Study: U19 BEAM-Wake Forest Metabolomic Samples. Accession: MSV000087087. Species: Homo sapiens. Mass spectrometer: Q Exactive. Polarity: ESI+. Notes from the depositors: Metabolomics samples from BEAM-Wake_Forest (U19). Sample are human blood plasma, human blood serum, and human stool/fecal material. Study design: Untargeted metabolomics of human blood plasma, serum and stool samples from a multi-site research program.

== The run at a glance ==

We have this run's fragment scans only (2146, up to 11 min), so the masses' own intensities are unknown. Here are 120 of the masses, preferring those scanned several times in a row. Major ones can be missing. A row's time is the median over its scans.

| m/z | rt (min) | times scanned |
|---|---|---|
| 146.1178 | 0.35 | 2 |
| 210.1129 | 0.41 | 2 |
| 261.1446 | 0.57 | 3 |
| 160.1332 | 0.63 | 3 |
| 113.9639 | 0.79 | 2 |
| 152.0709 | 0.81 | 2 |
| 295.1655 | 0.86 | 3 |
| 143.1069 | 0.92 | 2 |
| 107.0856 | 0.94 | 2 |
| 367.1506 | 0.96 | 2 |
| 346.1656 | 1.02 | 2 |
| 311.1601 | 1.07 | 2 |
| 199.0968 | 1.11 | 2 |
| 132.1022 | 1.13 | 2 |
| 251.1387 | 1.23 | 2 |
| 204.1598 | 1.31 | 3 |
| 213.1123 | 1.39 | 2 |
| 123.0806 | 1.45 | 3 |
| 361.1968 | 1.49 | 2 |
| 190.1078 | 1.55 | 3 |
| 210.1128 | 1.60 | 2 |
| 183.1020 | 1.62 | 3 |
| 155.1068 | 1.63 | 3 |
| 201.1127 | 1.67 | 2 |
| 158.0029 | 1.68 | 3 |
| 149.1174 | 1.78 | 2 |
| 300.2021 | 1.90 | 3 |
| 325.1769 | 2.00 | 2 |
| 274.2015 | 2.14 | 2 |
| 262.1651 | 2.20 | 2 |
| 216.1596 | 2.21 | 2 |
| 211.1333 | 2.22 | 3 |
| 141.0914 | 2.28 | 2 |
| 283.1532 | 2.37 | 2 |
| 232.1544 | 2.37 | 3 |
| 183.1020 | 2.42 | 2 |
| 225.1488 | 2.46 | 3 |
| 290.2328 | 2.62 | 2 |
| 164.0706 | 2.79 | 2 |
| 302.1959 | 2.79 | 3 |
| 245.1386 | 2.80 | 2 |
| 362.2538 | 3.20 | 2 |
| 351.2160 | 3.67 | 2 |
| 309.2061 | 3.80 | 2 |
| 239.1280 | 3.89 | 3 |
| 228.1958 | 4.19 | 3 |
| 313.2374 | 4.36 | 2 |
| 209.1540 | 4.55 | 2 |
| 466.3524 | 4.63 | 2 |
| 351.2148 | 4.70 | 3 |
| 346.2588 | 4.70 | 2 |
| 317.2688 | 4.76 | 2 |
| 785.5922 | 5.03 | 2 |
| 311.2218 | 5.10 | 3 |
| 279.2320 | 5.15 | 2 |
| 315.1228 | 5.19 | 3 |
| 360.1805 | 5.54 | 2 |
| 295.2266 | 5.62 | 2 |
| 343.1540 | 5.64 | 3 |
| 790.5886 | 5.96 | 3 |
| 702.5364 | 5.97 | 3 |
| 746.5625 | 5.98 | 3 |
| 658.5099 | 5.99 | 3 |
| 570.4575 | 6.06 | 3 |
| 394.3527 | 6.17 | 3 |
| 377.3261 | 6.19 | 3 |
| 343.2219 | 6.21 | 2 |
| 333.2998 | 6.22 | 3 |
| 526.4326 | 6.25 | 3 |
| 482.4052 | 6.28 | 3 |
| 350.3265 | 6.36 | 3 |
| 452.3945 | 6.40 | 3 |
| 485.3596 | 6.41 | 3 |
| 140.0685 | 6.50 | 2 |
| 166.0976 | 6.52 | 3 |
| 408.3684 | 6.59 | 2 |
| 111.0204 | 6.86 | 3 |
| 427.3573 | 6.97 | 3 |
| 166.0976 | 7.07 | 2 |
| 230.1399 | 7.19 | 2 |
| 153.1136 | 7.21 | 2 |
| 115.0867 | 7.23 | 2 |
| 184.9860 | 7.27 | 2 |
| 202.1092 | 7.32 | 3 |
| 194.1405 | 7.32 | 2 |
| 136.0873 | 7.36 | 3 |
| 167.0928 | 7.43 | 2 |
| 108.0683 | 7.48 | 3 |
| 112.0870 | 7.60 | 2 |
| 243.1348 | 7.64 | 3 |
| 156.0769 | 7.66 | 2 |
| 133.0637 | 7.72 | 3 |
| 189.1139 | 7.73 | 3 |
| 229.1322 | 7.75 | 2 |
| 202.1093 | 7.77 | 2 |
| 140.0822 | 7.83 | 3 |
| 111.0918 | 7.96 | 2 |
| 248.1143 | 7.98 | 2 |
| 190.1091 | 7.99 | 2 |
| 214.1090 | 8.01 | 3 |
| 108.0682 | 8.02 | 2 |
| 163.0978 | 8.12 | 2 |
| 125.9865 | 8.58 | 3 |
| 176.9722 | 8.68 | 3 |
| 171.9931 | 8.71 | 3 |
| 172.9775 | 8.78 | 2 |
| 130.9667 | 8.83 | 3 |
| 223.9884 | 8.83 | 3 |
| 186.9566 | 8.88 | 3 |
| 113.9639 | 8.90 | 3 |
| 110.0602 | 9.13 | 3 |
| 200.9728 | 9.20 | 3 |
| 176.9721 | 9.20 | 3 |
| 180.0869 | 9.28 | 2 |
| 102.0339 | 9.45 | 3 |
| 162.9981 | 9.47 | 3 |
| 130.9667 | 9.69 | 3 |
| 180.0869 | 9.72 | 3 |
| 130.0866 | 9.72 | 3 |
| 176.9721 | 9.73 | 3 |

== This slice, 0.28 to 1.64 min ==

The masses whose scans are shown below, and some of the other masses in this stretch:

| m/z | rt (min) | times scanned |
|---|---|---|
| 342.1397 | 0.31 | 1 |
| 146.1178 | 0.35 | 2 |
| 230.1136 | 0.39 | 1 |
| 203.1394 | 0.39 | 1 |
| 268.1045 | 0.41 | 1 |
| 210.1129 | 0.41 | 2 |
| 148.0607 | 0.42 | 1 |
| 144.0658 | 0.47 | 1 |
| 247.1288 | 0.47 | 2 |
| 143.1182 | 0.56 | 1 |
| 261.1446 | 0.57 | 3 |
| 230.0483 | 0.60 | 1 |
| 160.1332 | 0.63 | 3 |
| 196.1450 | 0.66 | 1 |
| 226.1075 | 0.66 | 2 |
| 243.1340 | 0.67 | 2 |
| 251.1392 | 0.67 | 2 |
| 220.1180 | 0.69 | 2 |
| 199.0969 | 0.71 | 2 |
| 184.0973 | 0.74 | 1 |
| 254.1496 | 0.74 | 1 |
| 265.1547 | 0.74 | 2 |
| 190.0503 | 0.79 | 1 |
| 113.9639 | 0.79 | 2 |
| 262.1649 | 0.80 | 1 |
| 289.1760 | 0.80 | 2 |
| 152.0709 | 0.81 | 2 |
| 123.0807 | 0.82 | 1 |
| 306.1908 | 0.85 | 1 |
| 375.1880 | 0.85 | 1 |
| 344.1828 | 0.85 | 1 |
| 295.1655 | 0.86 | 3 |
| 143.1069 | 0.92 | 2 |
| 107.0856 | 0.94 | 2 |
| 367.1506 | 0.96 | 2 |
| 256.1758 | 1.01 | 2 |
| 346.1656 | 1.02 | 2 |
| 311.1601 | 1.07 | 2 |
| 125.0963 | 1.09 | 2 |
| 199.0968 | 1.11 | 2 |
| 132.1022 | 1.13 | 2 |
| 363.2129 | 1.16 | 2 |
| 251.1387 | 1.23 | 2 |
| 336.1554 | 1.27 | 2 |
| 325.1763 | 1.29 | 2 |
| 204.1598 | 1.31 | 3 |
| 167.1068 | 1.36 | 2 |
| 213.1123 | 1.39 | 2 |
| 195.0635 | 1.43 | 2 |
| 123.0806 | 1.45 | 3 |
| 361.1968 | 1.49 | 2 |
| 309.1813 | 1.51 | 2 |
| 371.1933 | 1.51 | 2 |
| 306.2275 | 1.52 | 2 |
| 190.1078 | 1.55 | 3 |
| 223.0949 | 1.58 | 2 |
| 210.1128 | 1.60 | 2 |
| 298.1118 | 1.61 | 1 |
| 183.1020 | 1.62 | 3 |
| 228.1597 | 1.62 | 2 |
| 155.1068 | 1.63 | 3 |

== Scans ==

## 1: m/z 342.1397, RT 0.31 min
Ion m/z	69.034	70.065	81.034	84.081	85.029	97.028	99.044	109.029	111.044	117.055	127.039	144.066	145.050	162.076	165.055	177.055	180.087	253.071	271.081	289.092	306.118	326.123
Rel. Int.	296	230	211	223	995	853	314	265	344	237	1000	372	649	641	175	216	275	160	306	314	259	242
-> Ion formula C12H24NO10+; adduct and structure open. (p = 1.00).
Peak assignments: m/z 306.118 C12H20NO8+ (2 H2O lost) | m/z 289.092 C12H17O8+ (2 H2O + NH3 lost) | m/z 271.081 C12H15O7+ | m/z 253.071 C12H13O6+ | m/z 180.087 C6H14NO5+ | m/z 177.055 C10H9O3+ | m/z 165.055 C9H9O3+ | m/z 162.076 C6H12NO4+ | m/z 145.050 C6H9O4+ | m/z 127.039 C6H7O3+ | m/z 117.055 C5H9O3+ | m/z 111.044 C6H7O2+ | m/z 109.029 C6H5O2+ | m/z 99.044 C5H7O2+ | m/z 97.028 C5H5O2+ | m/z 85.029 C4H5O2+ | m/z 81.034 C5H5O+ | m/z 69.034 C4H5O+

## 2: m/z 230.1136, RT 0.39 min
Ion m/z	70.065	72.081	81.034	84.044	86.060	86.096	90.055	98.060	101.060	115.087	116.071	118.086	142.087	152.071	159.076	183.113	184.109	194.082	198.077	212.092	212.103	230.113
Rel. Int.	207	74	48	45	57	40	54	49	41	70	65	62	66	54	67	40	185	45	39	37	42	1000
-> C9H16N3O4+; most likely C9H15N3O4 as [M+H]+. No structure assigned. (p = 0.73).
Peak assignments: m/z 230.113 precursor | m/z 212.103 C9H14N3O3+ (H2O lost) | m/z 184.109 C8H14N3O2+ (CH2O2 lost) | m/z 159.076 C6H11N2O3+ (C3H5NO lost) | m/z 152.071 C8H10NO2+ (CH6N2O2 lost) | m/z 142.087 C7H12NO2+ (C2H4N2O2 lost) | m/z 118.086 C5H12NO2+ | m/z 116.071 C5H10NO2+ | m/z 115.087 C5H11N2O+ | m/z 101.060 C5H9O2+ | m/z 98.060 C5H8NO+ | m/z 90.055 C3H8NO2+ | m/z 86.096 C5H12N+ | m/z 86.060 C4H8NO+ | m/z 84.044 C4H6NO+ | m/z 81.034 C5H5O+ | m/z 72.081 C4H10N+ | m/z 70.065 C4H8N+

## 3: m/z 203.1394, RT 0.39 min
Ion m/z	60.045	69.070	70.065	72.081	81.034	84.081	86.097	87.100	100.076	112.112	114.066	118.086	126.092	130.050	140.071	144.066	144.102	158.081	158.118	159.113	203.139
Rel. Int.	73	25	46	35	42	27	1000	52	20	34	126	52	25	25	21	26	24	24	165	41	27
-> Ion formula C9H19N2O3+; adduct and structure open. (p = 1.00).
Peak assignments: m/z 203.139 precursor | m/z 159.113 C7H15N2O2+ (C2H4O lost) | m/z 158.118 C8H16NO2+ (CH3NO lost) | m/z 118.086 C5H12NO2+ (C4H7NO lost) | m/z 86.097 C5H12N+ | m/z 81.034 C5H5O+ | m/z 70.065 C4H8N+ | m/z 60.045 C2H6NO+

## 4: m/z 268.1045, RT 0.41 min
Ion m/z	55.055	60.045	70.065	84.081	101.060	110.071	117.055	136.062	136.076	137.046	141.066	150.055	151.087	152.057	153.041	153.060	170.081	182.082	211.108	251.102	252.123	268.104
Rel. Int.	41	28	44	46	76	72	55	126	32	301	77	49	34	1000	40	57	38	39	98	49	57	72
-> C10H14N5O4+; most likely C10H13N5O4 as [M+H]+. No structure assigned. (p = 0.96).
Peak assignments: m/z 268.104 precursor | m/z 153.041 C5H5N4O2+ | m/z 152.057 C5H6N5O+ | m/z 150.055 C8H8NO2+ | m/z 141.066 C6H9N2O2+ | m/z 137.046 C5H5N4O+ | m/z 136.062 C5H6N5+ | m/z 117.055 C5H9O3+ | m/z 110.071 C5H8N3+ | m/z 101.060 C5H9O2+ | m/z 84.081 C5H10N+ | m/z 70.065 C4H8N+ | m/z 55.055 C4H7+
Ranked candidates for C10H13N5O4 [M+H]+: 2'-Deoxyguanosine, N=c1nc(O)c2ncn(C3CC(O)C(CO)O3)c2[nH]1 0.22 | O=c1[nH]c(NC2CC(O)C(CO)O2)nc2nc[nH]c12 0.06 | not listed 0.72

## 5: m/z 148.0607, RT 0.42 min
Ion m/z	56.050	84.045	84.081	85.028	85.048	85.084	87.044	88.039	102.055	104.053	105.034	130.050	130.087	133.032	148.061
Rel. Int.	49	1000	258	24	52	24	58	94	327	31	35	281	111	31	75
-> Ion formula C5H10NO4+; adduct and structure open. (p = 1.00).
Peak assignments: m/z 148.061 precursor | m/z 130.050 C5H8NO3+ (H2O lost) | m/z 102.055 C4H8NO2+ (CH2O2 lost) | m/z 88.039 C3H6NO2+ (C2H4O2 lost) | m/z 87.044 C4H7O2+ (CH3NO2 lost) | m/z 84.045 C4H6NO+ (CH2O2 + H2O lost) | m/z 56.050 C3H6N+ (C2H4O4 lost)

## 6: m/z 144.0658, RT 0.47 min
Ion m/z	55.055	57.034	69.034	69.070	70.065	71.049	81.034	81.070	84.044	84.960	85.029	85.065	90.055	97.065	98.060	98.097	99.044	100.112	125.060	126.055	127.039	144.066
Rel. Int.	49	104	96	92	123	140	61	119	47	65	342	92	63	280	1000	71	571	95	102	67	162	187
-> Ion formula C6H10NO3+; adduct and structure open. (p = 0.99).
Peak assignments: m/z 144.066 precursor | m/z 127.039 C6H7O3+ (NH3 lost) | m/z 126.055 C6H8NO2+ (H2O lost) | m/z 99.044 C5H7O2+ (CH3NO lost) | m/z 98.060 C5H8NO+ (CH2O2 lost) | m/z 90.055 C3H8NO2+ (C3H2O lost) | m/z 85.065 C5H9O+ (CHNO2 lost) | m/z 85.029 C4H5O2+ (C2H5NO lost) | m/z 84.044 C4H6NO+ (C2H4O2 lost) | m/z 81.034 C5H5O+ (CH5NO2 lost) | m/z 71.049 C4H7O+ (C2H3NO2 lost) | m/z 70.065 C4H8N+ (C2H2O3 lost) | m/z 69.070 C5H9+ (CHNO3 lost) | m/z 69.034 C4H5O+ (C2H5NO2 lost) | m/z 57.034 C3H5O+ (C3H5NO2 lost) | m/z 55.055 C4H7+ (C2H3NO3 lost)

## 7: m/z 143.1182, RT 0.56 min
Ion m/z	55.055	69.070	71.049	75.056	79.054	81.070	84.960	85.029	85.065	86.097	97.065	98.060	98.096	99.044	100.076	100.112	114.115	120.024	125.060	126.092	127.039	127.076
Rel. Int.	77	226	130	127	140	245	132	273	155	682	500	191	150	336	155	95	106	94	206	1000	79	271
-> Ion formula C7H15N2O+; adduct and structure open. (p = 0.92).
Peak assignments: m/z 126.092 C7H12NO+ (NH3 lost) | m/z 100.112 C6H14N+ (HNCO lost) | m/z 100.076 C5H10NO+ (C2H5N lost) | m/z 98.096 C6H12N+ (CH3NO lost) | m/z 98.060 C5H8NO+ (C2H7N lost) | m/z 97.065 C6H9O+ (CH6N2 lost) | m/z 86.097 C5H12N+ (C2H3NO lost) | m/z 85.065 C5H9O+ (C2H6N2 lost) | m/z 81.070 C6H9+ (CH6N2O lost) | m/z 79.054 C6H7+ | m/z 75.056 C2H7N2O+ (C5H8 lost) | m/z 71.049 C4H7O+ (C3H8N2 lost) | m/z 69.070 C5H9+ (C2H6N2O lost) | m/z 55.055 C4H7+ (C3H8N2O lost)

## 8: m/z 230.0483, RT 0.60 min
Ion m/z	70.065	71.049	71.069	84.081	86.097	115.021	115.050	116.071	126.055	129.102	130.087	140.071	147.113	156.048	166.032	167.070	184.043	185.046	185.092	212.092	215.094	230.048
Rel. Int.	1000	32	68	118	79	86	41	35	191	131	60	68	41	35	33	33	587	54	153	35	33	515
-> C9H12NO4S+; most likely C9H11NO4S as [M+H]+. No structure assigned. (p = 0.77).
Peak assignments: m/z 230.048 precursor | m/z 184.043 C8H10NO2S+ (CH2O2 lost) | m/z 140.071 C7H10NO2+ (C2H2O2S lost) | m/z 130.087 C6H12NO2+ (C3O2S lost) | m/z 126.055 C6H8NO2+ | m/z 115.021 C5H7OS+ | m/z 84.081 C5H10N+ | m/z 70.065 C4H8N+
Ranked candidates for C9H11NO4S [M+H]+: CC1=C(C)C(=O)N(C(CS)C(=O)O)C1=O (in silico) 0.07 | CC1=C(O)C(=O)C2(C)SCC(C(=O)O)N12 0.05 | not listed 0.88

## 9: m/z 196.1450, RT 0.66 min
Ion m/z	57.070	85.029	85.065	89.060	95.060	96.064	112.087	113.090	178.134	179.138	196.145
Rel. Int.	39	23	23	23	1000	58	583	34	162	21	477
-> C10H18N3O+; most likely C10H17N3O as [M+H]+. No structure assigned. (p = 1.00).
Peak assignments: m/z 196.145 precursor | m/z 178.134 C10H16N3+ (H2O lost) | m/z 112.087 C5H10N3+ (C5H8O lost) | m/z 95.060 C5H7N2+

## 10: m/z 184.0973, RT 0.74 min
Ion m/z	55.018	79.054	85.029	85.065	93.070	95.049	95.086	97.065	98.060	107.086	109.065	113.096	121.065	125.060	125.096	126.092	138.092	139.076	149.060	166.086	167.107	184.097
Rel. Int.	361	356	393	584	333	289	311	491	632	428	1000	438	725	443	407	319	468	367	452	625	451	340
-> Ion formula C9H14NO3+; adduct and structure open. (p = 0.99).
Peak assignments: m/z 184.097 precursor | m/z 166.086 C9H12NO2+ (H2O lost) | m/z 149.060 C9H9O2+ (H2O + NH3 lost) | m/z 139.076 C8H11O2+ (CH3NO lost) | m/z 138.092 C8H12NO+ (CH2O2 lost) | m/z 126.092 C7H12NO+ (C2H2O2 lost) | m/z 125.096 C8H13O+ (CHNO2 lost) | m/z 125.060 C7H9O2+ (C2H5NO lost) | m/z 121.065 C8H9O+ (CH5NO2 lost) | m/z 113.096 C7H13O+ (C2HNO2 lost) | m/z 109.065 C7H9O+ (C2H5NO2 lost) | m/z 107.086 C8H11+ (CH3NO3 lost) | m/z 98.060 C5H8NO+ (C4H6O2 lost) | m/z 97.065 C6H9O+ (C3H5NO2 lost) | m/z 95.086 C7H11+ (C2H3NO3 lost) | m/z 95.049 C6H7O+ (C3H7NO2 lost) | m/z 93.070 C7H9+ (C2H5NO3 lost) | m/z 85.065 C5H9O+ (C4H5NO2 lost) | m/z 85.029 C4H5O2+ (C5H9NO lost) | m/z 79.054 C6H7+ | m/z 55.018 C3H3O+

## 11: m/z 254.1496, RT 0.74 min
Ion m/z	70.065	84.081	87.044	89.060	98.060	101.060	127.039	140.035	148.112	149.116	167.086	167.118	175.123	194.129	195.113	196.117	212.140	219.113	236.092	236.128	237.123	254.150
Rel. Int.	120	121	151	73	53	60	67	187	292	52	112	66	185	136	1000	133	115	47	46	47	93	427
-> Ion formula probably C12H20N3O3+. (p = 0.72).
Peak assignments: m/z 254.150 precursor | m/z 237.123 C12H17N2O3+ (NH3 lost) | m/z 219.113 C12H15N2O2+ (H2O + NH3 lost) | m/z 212.140 C10H18N3O2+ (C2H2O lost) | m/z 195.113 C10H15N2O2+ (C2H5NO lost) | m/z 194.129 C10H16N3O+ (C2H4O2 lost) | m/z 175.123 C11H15N2+ (CH5NO3 lost) | m/z 167.118 C9H15N2O+ (C3H5NO2 lost) | m/z 148.112 C10H14N+ | m/z 140.035 C6H6NO3+ | m/z 127.039 C6H7O3+ | m/z 101.060 C5H9O2+ | m/z 98.060 C5H8NO+ | m/z 87.044 C4H7O2+ | m/z 84.081 C5H10N+ | m/z 70.065 C4H8N+

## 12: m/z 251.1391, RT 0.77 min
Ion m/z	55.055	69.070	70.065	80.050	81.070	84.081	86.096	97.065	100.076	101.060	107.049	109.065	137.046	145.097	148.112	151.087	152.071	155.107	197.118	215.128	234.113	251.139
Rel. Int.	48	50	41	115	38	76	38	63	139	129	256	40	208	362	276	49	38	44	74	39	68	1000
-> Ion formula C13H19N2O3+; adduct and structure open. (p = 0.98).
Peak assignments: m/z 251.139 precursor | m/z 234.113 C13H16NO3+ (NH3 lost) | m/z 197.118 C11H17O3+ (C2H2N2 lost) | m/z 155.107 C9H15O2+ (C4H4N2O lost) | m/z 152.071 C8H10NO2+ (C5H9NO lost) | m/z 151.087 C8H11N2O+ | m/z 148.112 C10H14N+ | m/z 145.097 C6H13N2O2+ | m/z 109.065 C7H9O+ | m/z 107.049 C7H7O+ | m/z 101.060 C5H9O2+ | m/z 100.076 C5H10NO+ | m/z 97.065 C6H9O+ | m/z 86.096 C5H12N+ | m/z 84.081 C5H10N+ | m/z 81.070 C6H9+ | m/z 80.050 C5H6N+ | m/z 70.065 C4H8N+ | m/z 69.070 C5H9+ | m/z 55.055 C4H7+

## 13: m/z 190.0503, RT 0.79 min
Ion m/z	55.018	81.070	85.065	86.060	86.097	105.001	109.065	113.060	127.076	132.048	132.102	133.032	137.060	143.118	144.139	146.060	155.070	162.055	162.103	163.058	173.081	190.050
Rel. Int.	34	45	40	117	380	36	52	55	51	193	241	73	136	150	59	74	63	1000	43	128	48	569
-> C10H8NO3+; most likely C10H7NO3 as [M+H]+. No structure assigned.

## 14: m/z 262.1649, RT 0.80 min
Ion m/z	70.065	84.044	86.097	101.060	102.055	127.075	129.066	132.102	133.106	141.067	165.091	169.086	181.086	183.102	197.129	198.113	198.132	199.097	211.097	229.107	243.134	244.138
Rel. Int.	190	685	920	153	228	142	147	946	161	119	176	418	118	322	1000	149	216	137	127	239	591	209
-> Ion formula C12H24NO5+; adduct and structure open. A better scan would help confirm this. (p = 0.92).
Peak assignments: m/z 199.097 C10H15O4+ | m/z 198.113 C10H16NO3+ | m/z 183.102 C10H15O3+ | m/z 181.086 C10H13O3+ | m/z 169.086 C9H13O3+ | m/z 165.091 C10H13O2+ | m/z 127.075 C7H11O2+ | m/z 101.060 C5H9O2+

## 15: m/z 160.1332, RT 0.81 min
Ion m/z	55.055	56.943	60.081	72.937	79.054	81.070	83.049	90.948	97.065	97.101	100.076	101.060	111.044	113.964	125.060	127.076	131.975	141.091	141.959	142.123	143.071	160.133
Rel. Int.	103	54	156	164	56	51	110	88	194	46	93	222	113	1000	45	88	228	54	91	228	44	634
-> Ion formula probably C8H18NO2+.

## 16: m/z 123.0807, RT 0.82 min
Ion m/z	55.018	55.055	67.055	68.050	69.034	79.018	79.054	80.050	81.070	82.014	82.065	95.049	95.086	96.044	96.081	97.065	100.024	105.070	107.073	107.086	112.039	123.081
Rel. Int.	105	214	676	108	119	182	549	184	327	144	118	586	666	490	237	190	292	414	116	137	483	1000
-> C8H11O+; most likely C8H10O as [M+H]+. No structure assigned. (p = 0.80).
Peak assignments: m/z 123.081 precursor | m/z 105.070 C8H9+ (H2O lost) | m/z 97.065 C6H9O+ (C2H2 lost) | m/z 95.086 C7H11+ (CO lost) | m/z 95.049 C6H7O+ (C2H4 lost) | m/z 81.070 C6H9+ (C2H2O lost) | m/z 79.054 C6H7+ (C2H4O lost) | m/z 79.018 C5H3O+ (C3H8 lost) | m/z 69.034 C4H5O+ (C4H6 lost) | m/z 67.055 C5H7+ (C3H4O lost) | m/z 55.055 C4H7+ (C4H4O lost) | m/z 55.018 C3H3O+ (C5H8 lost)
Ranked candidates for C8H10O [M+H]+: 1-Phenylethanol, CC(O)c1ccccc1 0.12 | 2-Phenylethanol, OCCc1ccccc1 0.05 | 2-Methylbenzyl alcohol, Cc1ccccc1CO 0.05 | not listed 0.78

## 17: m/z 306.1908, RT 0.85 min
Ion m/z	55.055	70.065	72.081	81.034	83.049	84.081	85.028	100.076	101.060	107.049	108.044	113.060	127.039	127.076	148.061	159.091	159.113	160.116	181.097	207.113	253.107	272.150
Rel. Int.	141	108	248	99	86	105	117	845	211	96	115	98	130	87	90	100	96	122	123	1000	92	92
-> Ion formula probably C14H28NO6+. A better scan would help confirm this. (p = 0.82).
Peak assignments: m/z 272.150 C13H22NO5+ | m/z 148.061 C5H10NO4+ | m/z 127.076 C7H11O2+ | m/z 127.039 C6H7O3+ | m/z 113.060 C6H9O2+ | m/z 108.044 C6H6NO+ | m/z 107.049 C7H7O+ | m/z 101.060 C5H9O2+ | m/z 100.076 C5H10NO+ | m/z 85.028 C4H5O2+ | m/z 84.081 C5H10N+ | m/z 83.049 C5H7O+ | m/z 81.034 C5H5O+ | m/z 72.081 C4H10N+ | m/z 70.065 C4H8N+ | m/z 55.055 C4H7+
Ranked candidates for C14H27NO6 [M+H]+: amiprilose, CN(C)CCCOC1C(C(O)CO)OC2OC(C)(C)OC21 0.25 | CCCCOC1OC(CO)C(OC)C(OC)C1NC(C)=O 0.08 | not listed 0.67

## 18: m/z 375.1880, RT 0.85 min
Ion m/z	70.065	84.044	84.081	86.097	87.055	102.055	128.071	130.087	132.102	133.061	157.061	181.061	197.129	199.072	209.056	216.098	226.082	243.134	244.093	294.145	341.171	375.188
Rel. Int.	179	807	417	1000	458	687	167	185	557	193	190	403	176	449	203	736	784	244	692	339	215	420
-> Tentatively Asn-Glu-Ile, CCC(C)C(NC(=O)C(CCC(=O)O)NC(=O)C(N)CC(N)=O)C(=O)O or a related isomer (C15H26N4O7, [M+H]+). (p = 0.52).
Peak assignments: m/z 375.188 precursor | m/z 294.145 C14H20N3O4+ | m/z 244.093 C9H14N3O5+ | m/z 243.134 C11H19N2O4+ | m/z 226.082 C9H12N3O4+ | m/z 216.098 C8H14N3O4+ | m/z 199.072 C8H11N2O4+ | m/z 197.129 C10H17N2O2+ | m/z 181.061 C8H9N2O3+ | m/z 157.061 C6H9N2O3+ | m/z 133.061 C4H9N2O3+ | m/z 132.102 C6H14NO2+ | m/z 130.087 C6H12NO2+ | m/z 128.071 C6H10NO2+ | m/z 102.055 C4H8NO2+ | m/z 87.055 C3H7N2O+ | m/z 86.097 C5H12N+ | m/z 84.081 C5H10N+ | m/z 84.044 C4H6NO+ | m/z 70.065 C4H8N+
Ranked candidates for C15H26N4O7 [M+H]+: Asn-Glu-Ile, CCC(C)C(NC(=O)C(CCC(=O)O)NC(=O)C(N)CC(N)=O)C(=O)O 0.34 | Asn-Glu-Leu, CC(C)CC(NC(=O)C(CCC(=O)O)NC(=O)C(N)CC(N)=O)C(=O)O 0.03 | not listed 0.63

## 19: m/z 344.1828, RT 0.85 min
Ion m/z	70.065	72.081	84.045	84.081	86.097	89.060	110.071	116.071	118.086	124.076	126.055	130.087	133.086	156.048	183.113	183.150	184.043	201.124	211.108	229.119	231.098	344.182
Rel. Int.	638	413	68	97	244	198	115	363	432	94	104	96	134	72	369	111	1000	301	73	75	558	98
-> Ion formula probably C15H26N3O6+. A better scan would help confirm this. (p = 0.72).
Peak assignments: m/z 344.182 precursor | m/z 231.098 C9H15N2O5+ | m/z 229.119 C10H17N2O4+ | m/z 211.108 C10H15N2O3+ | m/z 201.124 C9H17N2O3+ | m/z 183.150 C10H19N2O+ | m/z 183.113 C9H15N2O2+ | m/z 133.086 C6H13O3+ | m/z 130.087 C6H12NO2+ | m/z 126.055 C6H8NO2+ | m/z 124.076 C7H10NO+ | m/z 118.086 C5H12NO2+ | m/z 116.071 C5H10NO2+ | m/z 110.071 C5H8N3+ | m/z 89.060 C4H9O2+ | m/z 86.097 C5H12N+ | m/z 84.081 C5H10N+ | m/z 84.045 C4H6NO+ | m/z 72.081 C4H10N+ | m/z 70.065 C4H8N+
Ranked candidates for C15H25N3O6 [M+H]+: Leu-Asp-Pro, CC(C)CC(N)C(=O)NC(CC(=O)O)C(=O)N1CCCC1C(=O)O 0.11 | Ile-Asp-Pro, CCC(C)C(N)C(=O)NC(CC(=O)O)C(=O)N1CCCC1C(=O)O 0.04 | not listed 0.85

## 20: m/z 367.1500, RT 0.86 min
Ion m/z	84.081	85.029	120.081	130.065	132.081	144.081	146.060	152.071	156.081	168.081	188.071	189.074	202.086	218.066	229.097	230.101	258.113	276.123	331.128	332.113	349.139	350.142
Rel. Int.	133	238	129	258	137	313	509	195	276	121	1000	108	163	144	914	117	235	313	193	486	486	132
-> Tentatively 1-beta-D-Glucopyranosyl-L-tryptophan, NC(Cc1cn(C2OC(CO)C(O)C(O)C2O)c2ccccc12)C(=O)O (C17H22N2O7, [M+H]+). (p = 0.68).
Peak assignments: m/z 349.139 C17H21N2O6+ (H2O lost) | m/z 332.113 C17H18NO6+ (H2O + NH3 lost) | m/z 276.123 C15H18NO4+ (C2H5NO3 lost) | m/z 258.113 C15H16NO3+ | m/z 229.097 C13H13N2O2+ | m/z 218.066 C8H12NO6+ | m/z 202.086 C12H12NO2+ | m/z 188.071 C11H10NO2+ | m/z 168.081 C12H10N+ | m/z 156.081 C11H10N+ | m/z 152.071 C8H10NO2+ | m/z 146.060 C9H8NO+ | m/z 144.081 C10H10N+ | m/z 132.081 C9H10N+ | m/z 130.065 C9H8N+ | m/z 120.081 C8H10N+ | m/z 85.029 C4H5O2+ | m/z 84.081 C5H10N+
Ranked candidates for C17H22N2O7 [M+H]+: 1-beta-D-Glucopyranosyl-L-tryptophan, NC(Cc1cn(C2OC(CO)C(O)C(O)C2O)c2ccccc12)C(=O)O 0.68 | Tryptophan 2-C-mannoside, NC(Cc1c(C2OC(CO)C(O)C(O)C2O)[nH]c2ccccc12)C(=O)O 0.09 | not listed 0.23

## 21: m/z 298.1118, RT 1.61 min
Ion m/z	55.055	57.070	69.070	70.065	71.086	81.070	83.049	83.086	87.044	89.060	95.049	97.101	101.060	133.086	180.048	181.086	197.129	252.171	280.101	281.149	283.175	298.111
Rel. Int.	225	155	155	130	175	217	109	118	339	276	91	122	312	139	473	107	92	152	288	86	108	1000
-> C14H20NO4S+; most likely C14H19NO4S as [M+H]+. No structure assigned. (p = 0.78).
Peak assignments: m/z 298.111 precursor | m/z 280.101 C14H18NO3S+ (H2O lost) | m/z 181.086 C10H13O3+ | m/z 180.048 C9H10NOS+ | m/z 101.060 C5H9O2+ | m/z 97.101 C7H13+ | m/z 95.049 C6H7O+ | m/z 87.044 C4H7O2+ | m/z 83.086 C6H11+ | m/z 83.049 C5H7O+ | m/z 81.070 C6H9+ | m/z 71.086 C5H11+ | m/z 70.065 C4H8N+ | m/z 69.070 C5H9+ | m/z 57.070 C4H9+ | m/z 55.055 C4H7+

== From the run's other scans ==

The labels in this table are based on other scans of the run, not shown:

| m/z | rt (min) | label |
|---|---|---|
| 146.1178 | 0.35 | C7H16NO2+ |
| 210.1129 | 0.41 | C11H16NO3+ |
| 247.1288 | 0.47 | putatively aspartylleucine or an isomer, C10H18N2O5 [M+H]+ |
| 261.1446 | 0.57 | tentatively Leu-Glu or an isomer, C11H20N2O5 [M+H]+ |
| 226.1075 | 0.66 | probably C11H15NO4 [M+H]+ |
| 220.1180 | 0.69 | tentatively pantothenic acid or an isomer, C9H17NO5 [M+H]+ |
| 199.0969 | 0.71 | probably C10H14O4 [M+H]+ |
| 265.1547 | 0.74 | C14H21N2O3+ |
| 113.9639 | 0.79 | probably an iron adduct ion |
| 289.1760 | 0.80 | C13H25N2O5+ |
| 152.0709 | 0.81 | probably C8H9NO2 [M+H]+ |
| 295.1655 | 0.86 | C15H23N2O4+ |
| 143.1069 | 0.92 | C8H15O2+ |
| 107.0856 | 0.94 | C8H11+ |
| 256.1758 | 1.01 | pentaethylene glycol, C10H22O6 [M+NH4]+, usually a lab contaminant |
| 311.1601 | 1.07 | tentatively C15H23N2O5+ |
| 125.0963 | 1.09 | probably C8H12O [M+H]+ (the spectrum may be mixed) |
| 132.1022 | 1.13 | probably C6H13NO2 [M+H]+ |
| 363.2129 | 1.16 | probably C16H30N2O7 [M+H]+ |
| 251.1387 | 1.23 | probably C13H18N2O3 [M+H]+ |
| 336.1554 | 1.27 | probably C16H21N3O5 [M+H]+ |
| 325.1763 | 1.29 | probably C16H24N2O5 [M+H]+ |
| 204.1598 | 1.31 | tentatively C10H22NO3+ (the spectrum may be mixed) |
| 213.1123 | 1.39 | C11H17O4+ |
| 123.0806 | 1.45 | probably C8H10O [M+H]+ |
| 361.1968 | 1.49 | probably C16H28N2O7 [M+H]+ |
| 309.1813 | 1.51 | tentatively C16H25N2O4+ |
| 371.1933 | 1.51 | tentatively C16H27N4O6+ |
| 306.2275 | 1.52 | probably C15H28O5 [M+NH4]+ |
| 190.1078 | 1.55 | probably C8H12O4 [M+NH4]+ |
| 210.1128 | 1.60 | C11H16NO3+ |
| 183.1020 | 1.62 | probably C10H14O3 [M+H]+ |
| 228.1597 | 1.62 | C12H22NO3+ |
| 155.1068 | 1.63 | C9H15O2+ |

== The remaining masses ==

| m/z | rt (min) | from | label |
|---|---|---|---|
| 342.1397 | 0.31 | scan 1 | C12H24NO10+ |
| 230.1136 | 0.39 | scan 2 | probably C9H15N3O4 [M+H]+ |
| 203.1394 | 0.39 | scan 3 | C9H19N2O3+ |
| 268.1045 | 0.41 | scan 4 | probably C10H13N5O4 [M+H]+ |
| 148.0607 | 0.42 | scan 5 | C5H10NO4+ |
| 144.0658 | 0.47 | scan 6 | C6H10NO3+ |
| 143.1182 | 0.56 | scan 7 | C7H15N2O+ |
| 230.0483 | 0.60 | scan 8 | probably C9H11NO4S [M+H]+ |
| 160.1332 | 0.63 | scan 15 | tentatively C8H18NO2+ |
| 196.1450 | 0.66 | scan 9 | probably C10H17N3O [M+H]+ |
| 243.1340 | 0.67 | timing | probably [M+NH4]+ of the molecule that gives 226.1075 (C11H15NO4) |
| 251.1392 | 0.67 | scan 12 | C13H19N2O3+ |
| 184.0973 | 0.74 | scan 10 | C9H14NO3+ |
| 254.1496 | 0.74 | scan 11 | tentatively C12H20N3O3+ |
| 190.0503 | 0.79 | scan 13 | probably C10H7NO3 [M+H]+ |
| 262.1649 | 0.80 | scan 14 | probably C12H24NO5+ |
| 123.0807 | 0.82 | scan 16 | probably C8H10O [M+H]+ |
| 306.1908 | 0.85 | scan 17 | tentatively C14H28NO6+ |
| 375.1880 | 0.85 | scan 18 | tentatively Asn-Glu-Ile or an isomer, C15H26N4O7 [M+H]+ |
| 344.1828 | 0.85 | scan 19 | tentatively C15H26N3O6+ |
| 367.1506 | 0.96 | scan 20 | tentatively 1-beta-D-Glucopyranosyl-L-tryptophan, C17H22N2O7 [M+H]+ |
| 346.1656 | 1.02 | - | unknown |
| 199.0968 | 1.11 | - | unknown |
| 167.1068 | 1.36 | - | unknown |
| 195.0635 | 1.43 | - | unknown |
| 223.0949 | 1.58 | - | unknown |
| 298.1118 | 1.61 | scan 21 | probably C14H19NO4S [M+H]+ |

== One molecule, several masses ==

- At 0.66 min, 2 masses probably come from one molecule, C11H15NO4: 226.1075 [M+H]+ and 243.1340 [M+NH4]+.